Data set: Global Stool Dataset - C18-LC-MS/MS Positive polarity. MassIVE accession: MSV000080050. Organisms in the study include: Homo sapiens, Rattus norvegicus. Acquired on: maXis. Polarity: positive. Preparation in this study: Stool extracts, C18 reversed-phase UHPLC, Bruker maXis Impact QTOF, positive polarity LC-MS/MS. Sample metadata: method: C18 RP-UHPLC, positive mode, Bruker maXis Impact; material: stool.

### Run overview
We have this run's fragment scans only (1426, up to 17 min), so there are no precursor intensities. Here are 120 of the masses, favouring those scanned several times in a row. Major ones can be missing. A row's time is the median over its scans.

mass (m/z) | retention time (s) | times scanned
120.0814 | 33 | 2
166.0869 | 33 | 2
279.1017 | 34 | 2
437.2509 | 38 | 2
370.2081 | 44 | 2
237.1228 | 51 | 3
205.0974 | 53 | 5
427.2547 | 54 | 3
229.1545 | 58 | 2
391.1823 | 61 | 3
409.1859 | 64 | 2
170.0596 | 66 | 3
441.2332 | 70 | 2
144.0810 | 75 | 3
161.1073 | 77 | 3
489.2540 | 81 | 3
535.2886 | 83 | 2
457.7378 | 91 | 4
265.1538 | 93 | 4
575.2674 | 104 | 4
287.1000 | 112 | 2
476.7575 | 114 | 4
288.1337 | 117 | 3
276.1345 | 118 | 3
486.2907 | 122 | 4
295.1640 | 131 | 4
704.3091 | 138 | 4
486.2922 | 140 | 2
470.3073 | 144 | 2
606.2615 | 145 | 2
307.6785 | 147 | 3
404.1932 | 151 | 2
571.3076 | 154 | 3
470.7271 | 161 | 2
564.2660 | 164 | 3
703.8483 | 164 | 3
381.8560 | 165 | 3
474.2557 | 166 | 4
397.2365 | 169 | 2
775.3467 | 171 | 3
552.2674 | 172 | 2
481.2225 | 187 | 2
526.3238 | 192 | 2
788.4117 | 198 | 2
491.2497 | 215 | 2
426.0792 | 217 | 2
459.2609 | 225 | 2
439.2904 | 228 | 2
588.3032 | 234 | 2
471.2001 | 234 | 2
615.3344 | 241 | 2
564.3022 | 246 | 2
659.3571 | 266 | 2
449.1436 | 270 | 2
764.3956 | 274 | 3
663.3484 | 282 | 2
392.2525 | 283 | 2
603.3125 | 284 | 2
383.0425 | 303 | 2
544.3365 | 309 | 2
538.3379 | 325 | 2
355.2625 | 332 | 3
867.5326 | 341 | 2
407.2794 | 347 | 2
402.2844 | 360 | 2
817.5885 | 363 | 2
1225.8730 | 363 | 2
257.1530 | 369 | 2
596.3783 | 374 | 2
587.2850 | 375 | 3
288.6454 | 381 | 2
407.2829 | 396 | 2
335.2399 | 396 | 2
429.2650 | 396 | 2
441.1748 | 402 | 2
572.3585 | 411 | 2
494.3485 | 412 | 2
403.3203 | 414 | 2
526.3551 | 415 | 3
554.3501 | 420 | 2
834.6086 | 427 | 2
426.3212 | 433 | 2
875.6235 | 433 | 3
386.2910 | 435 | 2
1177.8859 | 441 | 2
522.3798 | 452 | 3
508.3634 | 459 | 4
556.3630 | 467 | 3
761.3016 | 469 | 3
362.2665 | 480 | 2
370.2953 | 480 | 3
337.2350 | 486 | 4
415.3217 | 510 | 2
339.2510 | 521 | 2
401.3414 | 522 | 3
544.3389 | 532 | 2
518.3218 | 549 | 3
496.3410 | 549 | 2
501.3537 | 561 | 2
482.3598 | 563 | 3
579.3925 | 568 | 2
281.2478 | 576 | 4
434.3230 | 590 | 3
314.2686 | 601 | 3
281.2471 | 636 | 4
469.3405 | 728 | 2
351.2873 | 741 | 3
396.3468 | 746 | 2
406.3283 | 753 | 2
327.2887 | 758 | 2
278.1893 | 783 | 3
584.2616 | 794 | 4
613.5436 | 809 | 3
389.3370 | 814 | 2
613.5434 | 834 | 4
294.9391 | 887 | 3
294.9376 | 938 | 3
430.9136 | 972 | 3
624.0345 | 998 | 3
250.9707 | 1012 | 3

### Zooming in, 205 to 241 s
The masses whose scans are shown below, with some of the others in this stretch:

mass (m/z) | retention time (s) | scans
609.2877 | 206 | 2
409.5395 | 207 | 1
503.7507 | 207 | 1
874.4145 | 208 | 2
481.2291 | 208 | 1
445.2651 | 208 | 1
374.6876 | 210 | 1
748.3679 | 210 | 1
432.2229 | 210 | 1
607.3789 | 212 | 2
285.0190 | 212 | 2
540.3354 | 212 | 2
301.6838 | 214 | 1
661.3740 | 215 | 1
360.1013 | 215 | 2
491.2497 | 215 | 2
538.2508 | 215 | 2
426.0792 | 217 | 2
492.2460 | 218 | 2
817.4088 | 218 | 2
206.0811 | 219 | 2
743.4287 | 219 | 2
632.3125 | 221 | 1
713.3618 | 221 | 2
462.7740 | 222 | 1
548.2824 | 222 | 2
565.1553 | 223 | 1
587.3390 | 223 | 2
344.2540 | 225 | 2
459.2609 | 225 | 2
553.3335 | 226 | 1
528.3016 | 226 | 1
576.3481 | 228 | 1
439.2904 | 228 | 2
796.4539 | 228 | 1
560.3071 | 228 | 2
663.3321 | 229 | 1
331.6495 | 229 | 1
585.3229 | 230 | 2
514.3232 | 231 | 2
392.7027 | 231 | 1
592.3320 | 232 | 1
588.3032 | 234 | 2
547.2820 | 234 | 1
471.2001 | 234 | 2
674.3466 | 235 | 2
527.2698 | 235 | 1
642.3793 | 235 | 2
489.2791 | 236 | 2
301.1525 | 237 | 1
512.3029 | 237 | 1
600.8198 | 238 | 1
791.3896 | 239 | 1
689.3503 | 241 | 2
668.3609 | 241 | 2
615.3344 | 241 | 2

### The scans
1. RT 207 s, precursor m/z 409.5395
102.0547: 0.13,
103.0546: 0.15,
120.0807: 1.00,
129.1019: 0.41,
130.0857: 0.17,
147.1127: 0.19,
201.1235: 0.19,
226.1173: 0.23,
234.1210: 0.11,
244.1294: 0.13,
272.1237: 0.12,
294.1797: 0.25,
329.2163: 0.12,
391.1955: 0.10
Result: By mass alone: 120.0807 C8H10N+, 103.0546 C8H7+, 102.0547 C4H8NO2+.

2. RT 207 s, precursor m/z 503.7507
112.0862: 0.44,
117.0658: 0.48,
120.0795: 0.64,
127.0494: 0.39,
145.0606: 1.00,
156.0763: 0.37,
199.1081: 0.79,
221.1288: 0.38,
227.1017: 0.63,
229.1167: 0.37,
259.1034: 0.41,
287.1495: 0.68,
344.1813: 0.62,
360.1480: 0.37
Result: By mass alone: 127.0494 C5H7N2O2+, 112.0862 C5H10N3+.

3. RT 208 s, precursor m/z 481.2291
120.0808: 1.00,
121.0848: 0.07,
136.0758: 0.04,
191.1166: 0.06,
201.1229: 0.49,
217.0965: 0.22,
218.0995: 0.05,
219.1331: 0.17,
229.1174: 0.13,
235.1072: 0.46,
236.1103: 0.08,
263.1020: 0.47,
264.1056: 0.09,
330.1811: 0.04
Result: C22H33N4O8+; most likely C22H32N4O8 as [M+H]+. No structure assigned. Confidence 0.98.
Annotated peaks: 120.0808 C8H10N+; 136.0758 C8H10NO+; 191.1166 C11H15N2O+; 201.1229 C9H17N2O3+; 217.0965 C12H13N2O2+; 219.1331 C9H19N2O4+; 229.1174 C10H17N2O4+; 235.1072 C12H15N2O3+; 263.1020 C13H15N2O4+; 330.1811 C18H24N3O3+
Chance of each structure for C22H32N4O8 [M+H]+: CCC(C)C(NC(=O)C(CO)NC(=O)C(Cc1ccccc1)NC(=O)C(N)CC(=O)O)C(=O)O, p=7%; CC(C)CC(NC(=O)C(CC(=O)O)NC(=O)C(N)Cc1ccccc1)C(=O)NC(CO)C(=O)O (in silico), p=4%; CC(C)CC(NC(=O)C(Cc1ccccc1)NC(=O)C(N)CC(=O)O)C(=O)NC(CO)C(=O)O (in silico), p=3%; none of these, p=86%

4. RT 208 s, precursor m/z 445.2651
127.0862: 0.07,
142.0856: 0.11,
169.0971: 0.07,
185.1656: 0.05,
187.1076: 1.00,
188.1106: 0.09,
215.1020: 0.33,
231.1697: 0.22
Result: C20H37N4O7+; most likely C20H36N4O7 as [M+H]+. No structure assigned. Confidence 0.98. Class: Polypeptides.
Annotated peaks: 127.0862 C6H11N2O+; 142.0856 C7H12NO2+; 169.0971 C8H13N2O2+; 185.1656 C10H21N2O+; 187.1076 C8H15N2O3+; 215.1020 C9H15N2O4+; 231.1697 C11H23N2O3+
Chance of each structure for C20H36N4O7 [M+H]+: CC(C)CC(NC(=O)C(NC(=O)C(N)CC(=O)O)C(C)C)C(=O)NC(C(=O)O)C(C)C (in silico), p=16%; CCC(C)C(NC(=O)C(NC(=O)C(N)CC(=O)O)C(C)C)C(=O)NC(C(=O)O)C(C)C (in silico), p=5%; none of these, p=79%

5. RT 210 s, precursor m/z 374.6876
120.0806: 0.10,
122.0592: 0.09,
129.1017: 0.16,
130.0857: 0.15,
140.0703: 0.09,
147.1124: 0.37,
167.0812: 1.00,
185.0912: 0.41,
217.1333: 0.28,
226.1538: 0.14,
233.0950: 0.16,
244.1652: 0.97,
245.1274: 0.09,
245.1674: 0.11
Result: By mass alone: 120.0806 C8H10N+.

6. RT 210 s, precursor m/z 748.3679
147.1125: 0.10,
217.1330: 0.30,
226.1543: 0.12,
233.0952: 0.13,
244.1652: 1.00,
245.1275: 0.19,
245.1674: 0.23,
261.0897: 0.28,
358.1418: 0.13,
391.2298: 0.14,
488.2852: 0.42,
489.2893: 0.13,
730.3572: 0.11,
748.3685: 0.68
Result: [M+H]+ of C35H53N7O9S; probably CSCCC(NC(=O)C(N)CCC(=O)O)C(=O)N1CCCC1C(=O)NC(Cc1ccccc1)C(=O)N1CCCC1C(=O)NC(CCCCN)C(=O)O or a near isomer. Confidence 0.74.
Annotated peaks: 147.1125 C6H15N2O2+; 217.1330 C13H17N2O+; 226.1543 C11H20N3O2+; 244.1652 C11H22N3O3+; 245.1275 C14H17N2O2+; 730.3572 C35H52N7O8S+ (H2O lost); 748.3685 C35H54N7O9S+ precursor

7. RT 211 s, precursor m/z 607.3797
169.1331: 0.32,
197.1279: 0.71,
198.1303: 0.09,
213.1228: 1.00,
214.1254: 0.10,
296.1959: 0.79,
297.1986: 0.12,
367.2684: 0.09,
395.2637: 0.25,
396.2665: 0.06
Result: [M+H]+ of C30H50N6O7; a weak lead is CC(C)C(NC(=O)C1CCCN1)C(=O)NC(C(=O)NC(C(=O)N1CCCC1C(=O)N1CCCC1C(=O)O)C(C)C)C(C)C or something close to it. Confidence 0.65.
Annotated peaks: 169.1331 C9H17N2O+; 197.1279 C10H17N2O2+; 213.1228 C10H17N2O3+; 296.1959 C15H26N3O3+; 395.2637 C20H35N4O4+

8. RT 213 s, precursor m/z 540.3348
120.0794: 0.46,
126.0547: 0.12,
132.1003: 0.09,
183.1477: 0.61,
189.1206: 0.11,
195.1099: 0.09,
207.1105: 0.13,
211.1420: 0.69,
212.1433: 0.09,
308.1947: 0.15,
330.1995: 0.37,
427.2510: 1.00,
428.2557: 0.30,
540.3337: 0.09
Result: C26H46N5O7+; most likely C26H45N5O7 as [M+H]+. No structure assigned. A better scan would help confirm this. Confidence 0.91.
Annotated peaks: 120.0794 C8H10N+; 126.0547 C6H8NO2+; 211.1420 C9H17N5O+•; 308.1947 C16H26N3O3+; 540.3337 C26H46N5O7+ precursor
Chance of each structure for C26H45N5O7 [M+H]+: CCC(C)C(N)C(=O)N1CCCC1C(=O)N1CCCC1C(=O)NC(CC(C)C)C(=O)NC(C(=O)O)C(C)O, p=41%; CCC(C)C(N)C(=O)N1CCCC1C(=O)N1CCCC1C(=O)NC(C(=O)NC(C(=O)O)C(C)O)C(C)CC (in silico), p=3%; none of these, p=56%

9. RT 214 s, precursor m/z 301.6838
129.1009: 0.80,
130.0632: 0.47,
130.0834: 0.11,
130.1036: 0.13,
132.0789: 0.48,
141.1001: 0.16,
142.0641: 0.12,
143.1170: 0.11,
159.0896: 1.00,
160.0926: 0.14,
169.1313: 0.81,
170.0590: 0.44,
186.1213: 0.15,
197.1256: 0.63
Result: No confident match or formula.

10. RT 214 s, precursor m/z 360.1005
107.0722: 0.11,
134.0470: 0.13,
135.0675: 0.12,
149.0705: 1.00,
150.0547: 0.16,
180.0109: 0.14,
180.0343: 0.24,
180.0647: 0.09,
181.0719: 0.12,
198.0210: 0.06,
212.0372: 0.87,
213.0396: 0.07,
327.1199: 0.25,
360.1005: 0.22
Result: C17H17N3O4S, seen as [M+H]+. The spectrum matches Omeprazole sulfide 5-carboxylic acid, c1(OC)ccc2nc(SCc3ncc(C(=O)O)c(OC)c3C)[nH]c2c1 (MSI level 2).
Annotated peaks: 107.0722 C7H9N+•; 134.0470 C7H6N2O+•; 135.0675 C8H9NO+•; 149.0705 C8H9N2O+ from *c1nc2ccc(OC)cc2[nH]1; 150.0547 C8H8NO2+; 180.0343 C8H8N2OS+•; 180.0647 C9H10NO3+ from *Cc1ncc(C(=O)O)c(OC)c1C; 181.0719 C9H11NO3+•; 212.0372 C9H10NO3S+ from *SCc1ncc(C(=O)O)c(OC)c1C; 327.1199 C17H17N3O4+•; 360.1005 C17H18N3O4S+ precursor

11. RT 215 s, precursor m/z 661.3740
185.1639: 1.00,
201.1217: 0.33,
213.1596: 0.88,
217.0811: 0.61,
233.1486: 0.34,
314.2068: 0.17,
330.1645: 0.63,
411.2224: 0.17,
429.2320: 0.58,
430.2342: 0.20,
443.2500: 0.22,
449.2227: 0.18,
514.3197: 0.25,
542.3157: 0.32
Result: Formula candidates: C28H57N2O15+, score 0.09.

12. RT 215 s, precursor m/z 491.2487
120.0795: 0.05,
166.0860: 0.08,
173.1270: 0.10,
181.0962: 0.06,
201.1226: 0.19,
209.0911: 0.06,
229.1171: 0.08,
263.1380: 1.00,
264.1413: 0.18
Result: Ion formula C24H35N4O7+; adduct and structure open. Confidence 1.00. Class: Carboxylic acids and derivatives.
Annotated peaks: 120.0795 C8H10N+; 166.0860 C9H12NO2+; 173.1270 C8H17N2O2+; 181.0962 C9H13N2O2+; 201.1226 C9H17N2O3+; 209.0911 C10H13N2O3+; 229.1171 C10H17N2O4+; 263.1380 C14H19N2O3+

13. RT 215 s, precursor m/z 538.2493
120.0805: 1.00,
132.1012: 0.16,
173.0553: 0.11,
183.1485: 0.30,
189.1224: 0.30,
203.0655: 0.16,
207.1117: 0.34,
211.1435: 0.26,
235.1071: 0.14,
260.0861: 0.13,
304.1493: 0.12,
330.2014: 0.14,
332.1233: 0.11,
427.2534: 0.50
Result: C24H36N5O9+; most likely C24H35N5O9 as [M+H]+. No structure assigned. Confidence 0.97. Class: Polypeptides.
Annotated peaks: 120.0805 C8H10N+; 132.1012 C6H14NO2+; 173.0553 C6H9N2O4+; 183.1485 C10H19N2O+; 189.1224 C8H17N2O3+; 203.0655 C7H11N2O5+; 207.1117 C11H15N2O2+; 211.1435 C11H19N2O2+; 235.1071 C12H15N2O3+; 260.0861 C9H14N3O6+; 304.1493 C12H22N3O6+; 330.2014 C15H28N3O5+; 332.1233 C16H18N3O5+
Chance of each structure for C24H35N5O9 [M+H]+: CC(C)CC(NC(=O)CNC(=O)C(CC(=O)O)NC(=O)C(CO)NC(=O)C(N)Cc1ccccc1)C(=O)O (in silico), p=13%; CCC(C)C(NC(=O)CNC(=O)C(CC(=O)O)NC(=O)C(CO)NC(=O)C(N)Cc1ccccc1)C(=O)O (in silico), p=5%; none of these, p=82%

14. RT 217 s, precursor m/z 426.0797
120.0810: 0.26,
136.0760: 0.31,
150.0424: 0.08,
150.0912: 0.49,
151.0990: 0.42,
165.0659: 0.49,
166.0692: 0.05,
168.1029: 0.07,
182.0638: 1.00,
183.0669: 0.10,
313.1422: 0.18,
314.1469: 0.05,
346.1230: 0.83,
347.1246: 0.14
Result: C17H20N3O6S2+; most likely C17H19N3O6S2 as [M+H]+. No structure assigned. Confidence 0.75.
Annotated peaks: 120.0810 C8H10N+; 136.0760 C8H10NO+; 150.0912 C9H12NO+; 151.0990 C9H13NO+•; 165.0659 C8H9N2O2+; 182.0638 C9H12NOS+; 313.1422 C17H19N3O3+•; 346.1230 C17H20N3O3S+ (SO3 lost)

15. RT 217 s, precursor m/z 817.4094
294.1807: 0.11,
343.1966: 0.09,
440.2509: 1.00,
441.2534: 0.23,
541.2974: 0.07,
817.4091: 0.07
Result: Tentative composition C38H57N8O12+. Confidence 0.69.
Annotated peaks: 294.1807 C15H24N3O3+; 817.4091 C38H57N8O12+ precursor
Chance of each structure for C38H56N8O12 [M+H]+: CC(C)C(NC(=O)C1CCCN1C(=O)C1CCCN1C(=O)C(NC(=O)C(Cc1ccccc1)NC(=O)C(N)CCC(=O)O)C(C)O)C(=O)NC(CCC(N)=O)C(=O)O (in silico), p=15%; none of these, p=85%

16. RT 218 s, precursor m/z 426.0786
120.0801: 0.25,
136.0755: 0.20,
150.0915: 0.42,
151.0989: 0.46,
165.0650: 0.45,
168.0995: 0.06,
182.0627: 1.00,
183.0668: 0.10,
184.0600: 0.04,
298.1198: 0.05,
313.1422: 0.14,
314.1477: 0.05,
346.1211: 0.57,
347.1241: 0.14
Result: C17H20N3O6S2+; most likely C17H19N3O6S2 as [M+H]+. No structure assigned. Confidence 0.74.
Annotated peaks: 120.0801 C8H10N+; 136.0755 C8H10NO+; 150.0915 C9H12NO+; 151.0989 C9H13NO+•; 165.0650 C8H9N2O2+; 182.0627 C9H12NOS+; 184.0600 C8H10NO4+; 313.1422 C17H19N3O3+•; 346.1211 C17H20N3O3S+ (SO3 lost)

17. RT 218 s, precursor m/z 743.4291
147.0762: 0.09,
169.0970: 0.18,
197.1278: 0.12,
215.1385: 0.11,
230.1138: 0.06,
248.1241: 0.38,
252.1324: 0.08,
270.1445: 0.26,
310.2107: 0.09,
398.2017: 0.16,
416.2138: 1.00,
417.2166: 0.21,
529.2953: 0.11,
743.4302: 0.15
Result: C33H59N8O11+; most likely C33H58N8O11 as [M+H]+. No structure assigned. Confidence 0.85. Class: Polypeptides.
Annotated peaks: 147.0762 C5H11N2O3+; 169.0970 C8H13N2O2+; 197.1278 C10H17N2O2+; 215.1385 C10H19N2O3+; 310.2107 C16H28N3O3+; 743.4302 C33H59N8O11+ precursor

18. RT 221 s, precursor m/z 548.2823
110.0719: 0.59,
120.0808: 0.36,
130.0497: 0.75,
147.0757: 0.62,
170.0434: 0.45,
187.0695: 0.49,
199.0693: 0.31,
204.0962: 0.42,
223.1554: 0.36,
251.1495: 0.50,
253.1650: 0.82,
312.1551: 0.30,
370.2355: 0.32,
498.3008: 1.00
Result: By mass alone: 147.0757 C5H11N2O3+, 130.0497 C5H8NO3+, 120.0808 C8H10N+.

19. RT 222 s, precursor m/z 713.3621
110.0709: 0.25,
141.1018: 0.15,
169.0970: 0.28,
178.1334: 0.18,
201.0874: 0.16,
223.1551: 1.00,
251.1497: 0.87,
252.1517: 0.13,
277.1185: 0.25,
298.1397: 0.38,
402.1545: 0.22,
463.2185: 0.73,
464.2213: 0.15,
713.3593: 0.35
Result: C34H49N8O9+; most likely C34H48N8O9 as [M+H]+. No structure assigned. Confidence 0.86.
Annotated peaks: 110.0709 C5H8N3+; 141.1018 C7H13N2O+; 169.0970 C8H13N2O2+; 178.1334 C10H16N3+; 713.3593 C34H49N8O9+ precursor
Chance of each structure for C34H48N8O9 [M+H]+: CCC(C)C(NC(=O)C(N)Cc1cnc[nH]1)C(=O)N1CCCC1C(=O)NC(C)C(=O)NC(CCC(=O)O)C(=O)NC(Cc1ccccc1)C(=O)O (in silico), p=11%; CC(C)CC(NC(=O)C(N)Cc1cnc[nH]1)C(=O)N1CCCC1C(=O)NC(C)C(=O)NC(CCC(=O)O)C(=O)NC(Cc1ccccc1)C(=O)O (in silico), p=3%; none of these, p=86%

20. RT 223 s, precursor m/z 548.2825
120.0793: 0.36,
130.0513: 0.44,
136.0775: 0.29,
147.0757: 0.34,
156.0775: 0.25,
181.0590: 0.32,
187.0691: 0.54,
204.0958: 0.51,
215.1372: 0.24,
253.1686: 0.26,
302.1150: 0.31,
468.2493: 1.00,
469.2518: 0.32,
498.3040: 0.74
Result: By mass alone: 147.0757 C5H11N2O3+.

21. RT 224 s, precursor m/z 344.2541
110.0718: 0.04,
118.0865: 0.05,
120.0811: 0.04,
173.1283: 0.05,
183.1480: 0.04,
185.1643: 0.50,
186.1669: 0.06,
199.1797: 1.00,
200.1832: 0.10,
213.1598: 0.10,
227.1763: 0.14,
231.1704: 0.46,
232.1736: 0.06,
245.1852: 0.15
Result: C17H34N3O4+; most likely C17H33N3O4 as [M+H]+. No structure assigned. Confidence 0.96.
Annotated peaks: 110.0718 C5H8N3+; 118.0865 C5H12NO2+; 120.0811 C8H10N+; 173.1283 C8H17N2O2+; 183.1480 C10H19N2O+; 185.1643 C10H21N2O+; 199.1797 C11H23N2O+; 213.1598 C11H21N2O2+; 227.1763 C12H23N2O2+; 231.1704 C11H23N2O3+; 245.1852 C12H25N2O3+ (C5H9NO lost)
Chance of each structure for C17H33N3O4 [M+H]+: Leu-Leu-Val, CC(C)CC(N)C(=O)NC(CC(C)C)C(=O)NC(C(=O)O)C(C)C, p=8%; Ile-Leu-Val, CCC(C)C(N)C(=O)NC(CC(C)C)C(=O)NC(C(=O)O)C(C)C, p=3%; none of these, p=89%

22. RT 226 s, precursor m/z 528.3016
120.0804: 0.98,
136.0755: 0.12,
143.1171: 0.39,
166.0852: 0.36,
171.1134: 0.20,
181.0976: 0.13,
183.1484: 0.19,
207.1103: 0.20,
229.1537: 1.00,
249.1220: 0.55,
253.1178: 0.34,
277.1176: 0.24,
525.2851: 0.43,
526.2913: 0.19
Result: By mass alone: 120.0804 C8H10N+.

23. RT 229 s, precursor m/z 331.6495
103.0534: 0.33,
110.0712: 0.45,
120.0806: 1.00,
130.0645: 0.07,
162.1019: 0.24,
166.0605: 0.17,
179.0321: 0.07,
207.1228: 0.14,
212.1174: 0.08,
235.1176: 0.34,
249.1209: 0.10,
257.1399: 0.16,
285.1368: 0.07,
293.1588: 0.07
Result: By mass alone: 130.0645 C9H8N+, 120.0806 C8H10N+.

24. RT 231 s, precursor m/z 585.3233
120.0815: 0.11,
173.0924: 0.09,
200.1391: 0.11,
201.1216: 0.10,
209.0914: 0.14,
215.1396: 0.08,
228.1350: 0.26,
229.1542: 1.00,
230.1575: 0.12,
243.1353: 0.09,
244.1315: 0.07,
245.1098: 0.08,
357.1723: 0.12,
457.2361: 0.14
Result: C26H45N6O9+; most likely C26H44N6O9 as [M+H]+. No structure assigned. Confidence 0.90. Class: Polypeptides. A better scan would help confirm this.
Annotated peaks: 120.0815 C8H10N+; 173.0924 C7H13N2O3+; 200.1391 C9H18N3O2+; 209.0914 C10H13N2O3+; 215.1396 C10H19N2O3+; 229.1542 C11H21N2O3+; 243.1353 C12H15N6+; 245.1098 C5H17N4O7+; 357.1723 C10H25N6O8+

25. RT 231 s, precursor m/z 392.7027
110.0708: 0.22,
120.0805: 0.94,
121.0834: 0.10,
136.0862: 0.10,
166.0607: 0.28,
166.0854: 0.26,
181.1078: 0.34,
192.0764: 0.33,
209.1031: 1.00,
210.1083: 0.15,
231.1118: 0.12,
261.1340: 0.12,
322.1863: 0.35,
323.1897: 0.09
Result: By mass alone: 136.0862 C7H10N3+, 120.0805 C8H10N+.

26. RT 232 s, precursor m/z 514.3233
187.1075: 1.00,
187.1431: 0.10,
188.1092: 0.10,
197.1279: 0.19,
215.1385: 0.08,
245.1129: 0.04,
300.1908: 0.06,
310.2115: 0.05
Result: C24H44N5O7+; most likely C24H43N5O7 as [M+H]+. No structure assigned. Confidence 0.78.
Annotated peaks: 187.1075 C8H15N2O3+; 187.1431 C9H19N2O2+; 197.1279 C10H17N2O2+; 215.1385 C10H19N2O3+; 245.1129 C10H17N2O5+; 300.1908 C14H26N3O4+; 310.2115 C16H28N3O3+

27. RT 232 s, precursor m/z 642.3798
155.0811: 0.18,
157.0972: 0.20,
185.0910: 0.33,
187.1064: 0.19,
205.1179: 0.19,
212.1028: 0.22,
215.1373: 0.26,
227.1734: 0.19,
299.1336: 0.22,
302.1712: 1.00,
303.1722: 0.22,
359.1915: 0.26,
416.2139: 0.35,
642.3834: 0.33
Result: C29H52N7O9+; most likely C29H51N7O9 as [M+H]+. No structure assigned. A better scan would help confirm this. Confidence 0.85.
Annotated peaks: 155.0811 C7H11N2O2+; 157.0972 C7H13N2O2+; 185.0910 C8H13N2O3+; 187.1064 C8H15N2O3+; 212.1028 C9H14N3O3+; 359.1915 C15H27N4O6+; 416.2139 C17H30N5O7+; 642.3834 C29H52N7O9+ precursor

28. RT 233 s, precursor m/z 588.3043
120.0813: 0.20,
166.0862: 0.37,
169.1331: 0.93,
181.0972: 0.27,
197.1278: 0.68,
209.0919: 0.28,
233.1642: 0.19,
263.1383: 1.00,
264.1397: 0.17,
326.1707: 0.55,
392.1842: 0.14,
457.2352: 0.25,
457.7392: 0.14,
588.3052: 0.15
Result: [M+H]+ of C29H41N5O8; probably CC(C)C(NC(=O)C1CCCN1)C(=O)NC(CCC(=O)O)C(=O)N1CCCC1C(=O)NC(Cc1ccccc1)C(=O)O or a near isomer. Confidence 0.77.
Annotated peaks: 120.0813 C8H10N+; 166.0862 C9H12NO2+; 169.1331 C9H17N2O+; 181.0972 C9H13N2O2+; 197.1278 C10H17N2O2+; 209.0919 C10H13N2O3+; 233.1642 C14H21N2O+; 263.1383 C14H19N2O3+; 326.1707 C15H24N3O5+; 392.1842 C24H26NO4+; 588.3052 C29H42N5O8+ precursor

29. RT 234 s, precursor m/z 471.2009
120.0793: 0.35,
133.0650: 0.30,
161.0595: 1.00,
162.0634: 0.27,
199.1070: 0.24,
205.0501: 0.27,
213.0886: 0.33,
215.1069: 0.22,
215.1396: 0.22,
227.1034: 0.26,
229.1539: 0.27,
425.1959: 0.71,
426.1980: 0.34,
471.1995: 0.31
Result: Mass differences fit CH2O2 to 425.1959.

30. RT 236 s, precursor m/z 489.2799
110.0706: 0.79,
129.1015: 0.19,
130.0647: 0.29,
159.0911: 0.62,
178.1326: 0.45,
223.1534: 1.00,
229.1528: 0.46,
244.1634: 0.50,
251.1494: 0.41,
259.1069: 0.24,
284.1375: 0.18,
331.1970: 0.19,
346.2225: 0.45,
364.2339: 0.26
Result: By mass alone: 159.0911 C10H11N2+, 130.0647 C9H8N+, 110.0706 C5H8N3+.

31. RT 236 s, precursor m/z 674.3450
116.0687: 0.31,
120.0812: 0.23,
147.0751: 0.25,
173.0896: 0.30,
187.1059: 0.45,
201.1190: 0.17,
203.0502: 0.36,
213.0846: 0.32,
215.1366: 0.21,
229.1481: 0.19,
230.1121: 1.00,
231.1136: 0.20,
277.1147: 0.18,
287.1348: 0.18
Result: By mass alone: 147.0751 C5H11N2O3+, 120.0812 C8H10N+.

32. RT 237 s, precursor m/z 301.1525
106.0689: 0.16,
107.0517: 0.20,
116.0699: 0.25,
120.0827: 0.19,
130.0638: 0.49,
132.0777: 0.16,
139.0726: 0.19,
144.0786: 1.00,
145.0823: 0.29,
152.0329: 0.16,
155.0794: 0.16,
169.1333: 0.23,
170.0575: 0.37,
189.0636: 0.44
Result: Tentative composition C17H21N2O3+. A better scan would help confirm this. Some main peaks are unassigned, so the spectrum may be mixed.

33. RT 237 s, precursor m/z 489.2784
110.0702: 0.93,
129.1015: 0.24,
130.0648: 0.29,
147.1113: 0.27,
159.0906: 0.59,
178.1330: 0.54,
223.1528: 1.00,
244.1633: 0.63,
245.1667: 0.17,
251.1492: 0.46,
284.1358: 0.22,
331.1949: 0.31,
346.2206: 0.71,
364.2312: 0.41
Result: By mass alone: 130.0648 C9H8N+.

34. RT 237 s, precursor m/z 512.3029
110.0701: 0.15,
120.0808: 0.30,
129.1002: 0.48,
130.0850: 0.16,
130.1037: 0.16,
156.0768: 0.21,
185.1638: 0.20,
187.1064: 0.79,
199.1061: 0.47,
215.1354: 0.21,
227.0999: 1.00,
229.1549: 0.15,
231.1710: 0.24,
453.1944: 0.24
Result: By mass alone: 120.0808 C8H10N+.

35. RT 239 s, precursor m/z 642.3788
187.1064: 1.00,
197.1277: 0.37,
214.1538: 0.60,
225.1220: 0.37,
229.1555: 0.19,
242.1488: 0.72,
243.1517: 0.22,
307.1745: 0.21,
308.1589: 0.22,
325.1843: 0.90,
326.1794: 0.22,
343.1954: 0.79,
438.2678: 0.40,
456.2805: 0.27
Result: C29H52N7O9+; most likely C29H51N7O9 as [M+H]+. No structure assigned. Confidence 0.94.
Annotated peaks: 187.1064 C8H15N2O3+; 197.1277 C10H17N2O2+; 214.1538 C10H20N3O2+; 225.1220 C11H17N2O3+; 229.1555 C11H21N2O3+; 242.1488 C11H20N3O3+; 308.1589 C15H22N3O4+; 456.2805 C21H38N5O6+

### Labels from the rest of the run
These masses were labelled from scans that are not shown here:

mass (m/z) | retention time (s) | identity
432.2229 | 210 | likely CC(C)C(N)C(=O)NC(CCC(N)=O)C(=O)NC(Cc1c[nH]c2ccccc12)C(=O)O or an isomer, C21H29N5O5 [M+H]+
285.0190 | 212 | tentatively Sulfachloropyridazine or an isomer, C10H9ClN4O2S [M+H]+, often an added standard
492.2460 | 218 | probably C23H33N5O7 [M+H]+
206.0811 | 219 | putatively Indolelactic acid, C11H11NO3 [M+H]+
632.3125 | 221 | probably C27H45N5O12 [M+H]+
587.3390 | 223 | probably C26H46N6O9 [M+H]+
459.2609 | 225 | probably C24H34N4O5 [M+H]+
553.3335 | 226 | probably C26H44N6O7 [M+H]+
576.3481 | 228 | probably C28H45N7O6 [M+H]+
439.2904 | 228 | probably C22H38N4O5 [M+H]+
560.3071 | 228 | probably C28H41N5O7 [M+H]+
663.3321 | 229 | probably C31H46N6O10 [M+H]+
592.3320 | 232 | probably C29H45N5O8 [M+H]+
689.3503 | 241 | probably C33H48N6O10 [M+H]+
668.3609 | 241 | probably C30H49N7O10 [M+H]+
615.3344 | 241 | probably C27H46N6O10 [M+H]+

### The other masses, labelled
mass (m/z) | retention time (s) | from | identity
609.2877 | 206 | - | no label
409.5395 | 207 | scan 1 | no label
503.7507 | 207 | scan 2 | no label
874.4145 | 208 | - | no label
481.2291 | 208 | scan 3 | probably C22H32N4O8 [M+H]+
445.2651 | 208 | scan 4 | probably C20H36N4O7 [M+H]+
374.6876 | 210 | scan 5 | no label
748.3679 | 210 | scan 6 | likely CSCCC(NC(=O)C(N)CCC(=O)O)C(=O)N1CCCC1C(=O)NC(Cc1ccccc1)C(=O)N1CCCC1C(=O)NC(CCCCN)C(=O)O or an isomer, C35H53N7O9S [M+H]+
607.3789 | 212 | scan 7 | tentatively CC(C)C(NC(=O)C1CCCN1)C(=O)NC(C(=O)NC(C(=O)N1CCCC1C(=O)N1CCCC1C(=O)O)C(C)C)C(C)C or an isomer, C30H50N6O7 [M+H]+
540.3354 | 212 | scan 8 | probably C26H45N5O7 [M+H]+
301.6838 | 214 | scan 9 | no label
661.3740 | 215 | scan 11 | no label
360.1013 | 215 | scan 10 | putatively Omeprazole sulfide 5-carboxylic acid, C17H17N3O4S [M+H]+
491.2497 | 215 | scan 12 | C24H35N4O7+
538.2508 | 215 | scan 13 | probably C24H35N5O9 [M+H]+
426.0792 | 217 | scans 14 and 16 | probably C17H19N3O6S2 [M+H]+
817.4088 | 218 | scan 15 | tentatively C38H57N8O12+
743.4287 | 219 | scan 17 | probably C33H58N8O11 [M+H]+
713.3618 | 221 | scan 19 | probably C34H48N8O9 [M+H]+
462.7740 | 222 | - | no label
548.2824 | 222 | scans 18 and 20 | no label
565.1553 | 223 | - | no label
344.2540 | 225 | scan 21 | probably C17H33N3O4 [M+H]+
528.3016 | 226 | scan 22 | no label
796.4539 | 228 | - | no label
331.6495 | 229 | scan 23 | no label
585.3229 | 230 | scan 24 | probably C26H44N6O9 [M+H]+
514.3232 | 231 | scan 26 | probably C24H43N5O7 [M+H]+
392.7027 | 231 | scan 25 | no label
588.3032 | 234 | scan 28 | likely CC(C)C(NC(=O)C1CCCN1)C(=O)NC(CCC(=O)O)C(=O)N1CCCC1C(=O)NC(Cc1ccccc1)C(=O)O or an isomer, C29H41N5O8 [M+H]+
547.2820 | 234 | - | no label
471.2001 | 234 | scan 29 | no label
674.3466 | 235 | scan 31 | no label
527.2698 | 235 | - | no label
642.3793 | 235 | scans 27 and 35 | probably C29H51N7O9 [M+H]+
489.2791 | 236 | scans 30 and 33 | no label
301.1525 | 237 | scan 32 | tentatively C17H21N2O3+ (the spectrum may be mixed)
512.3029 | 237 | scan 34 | no label
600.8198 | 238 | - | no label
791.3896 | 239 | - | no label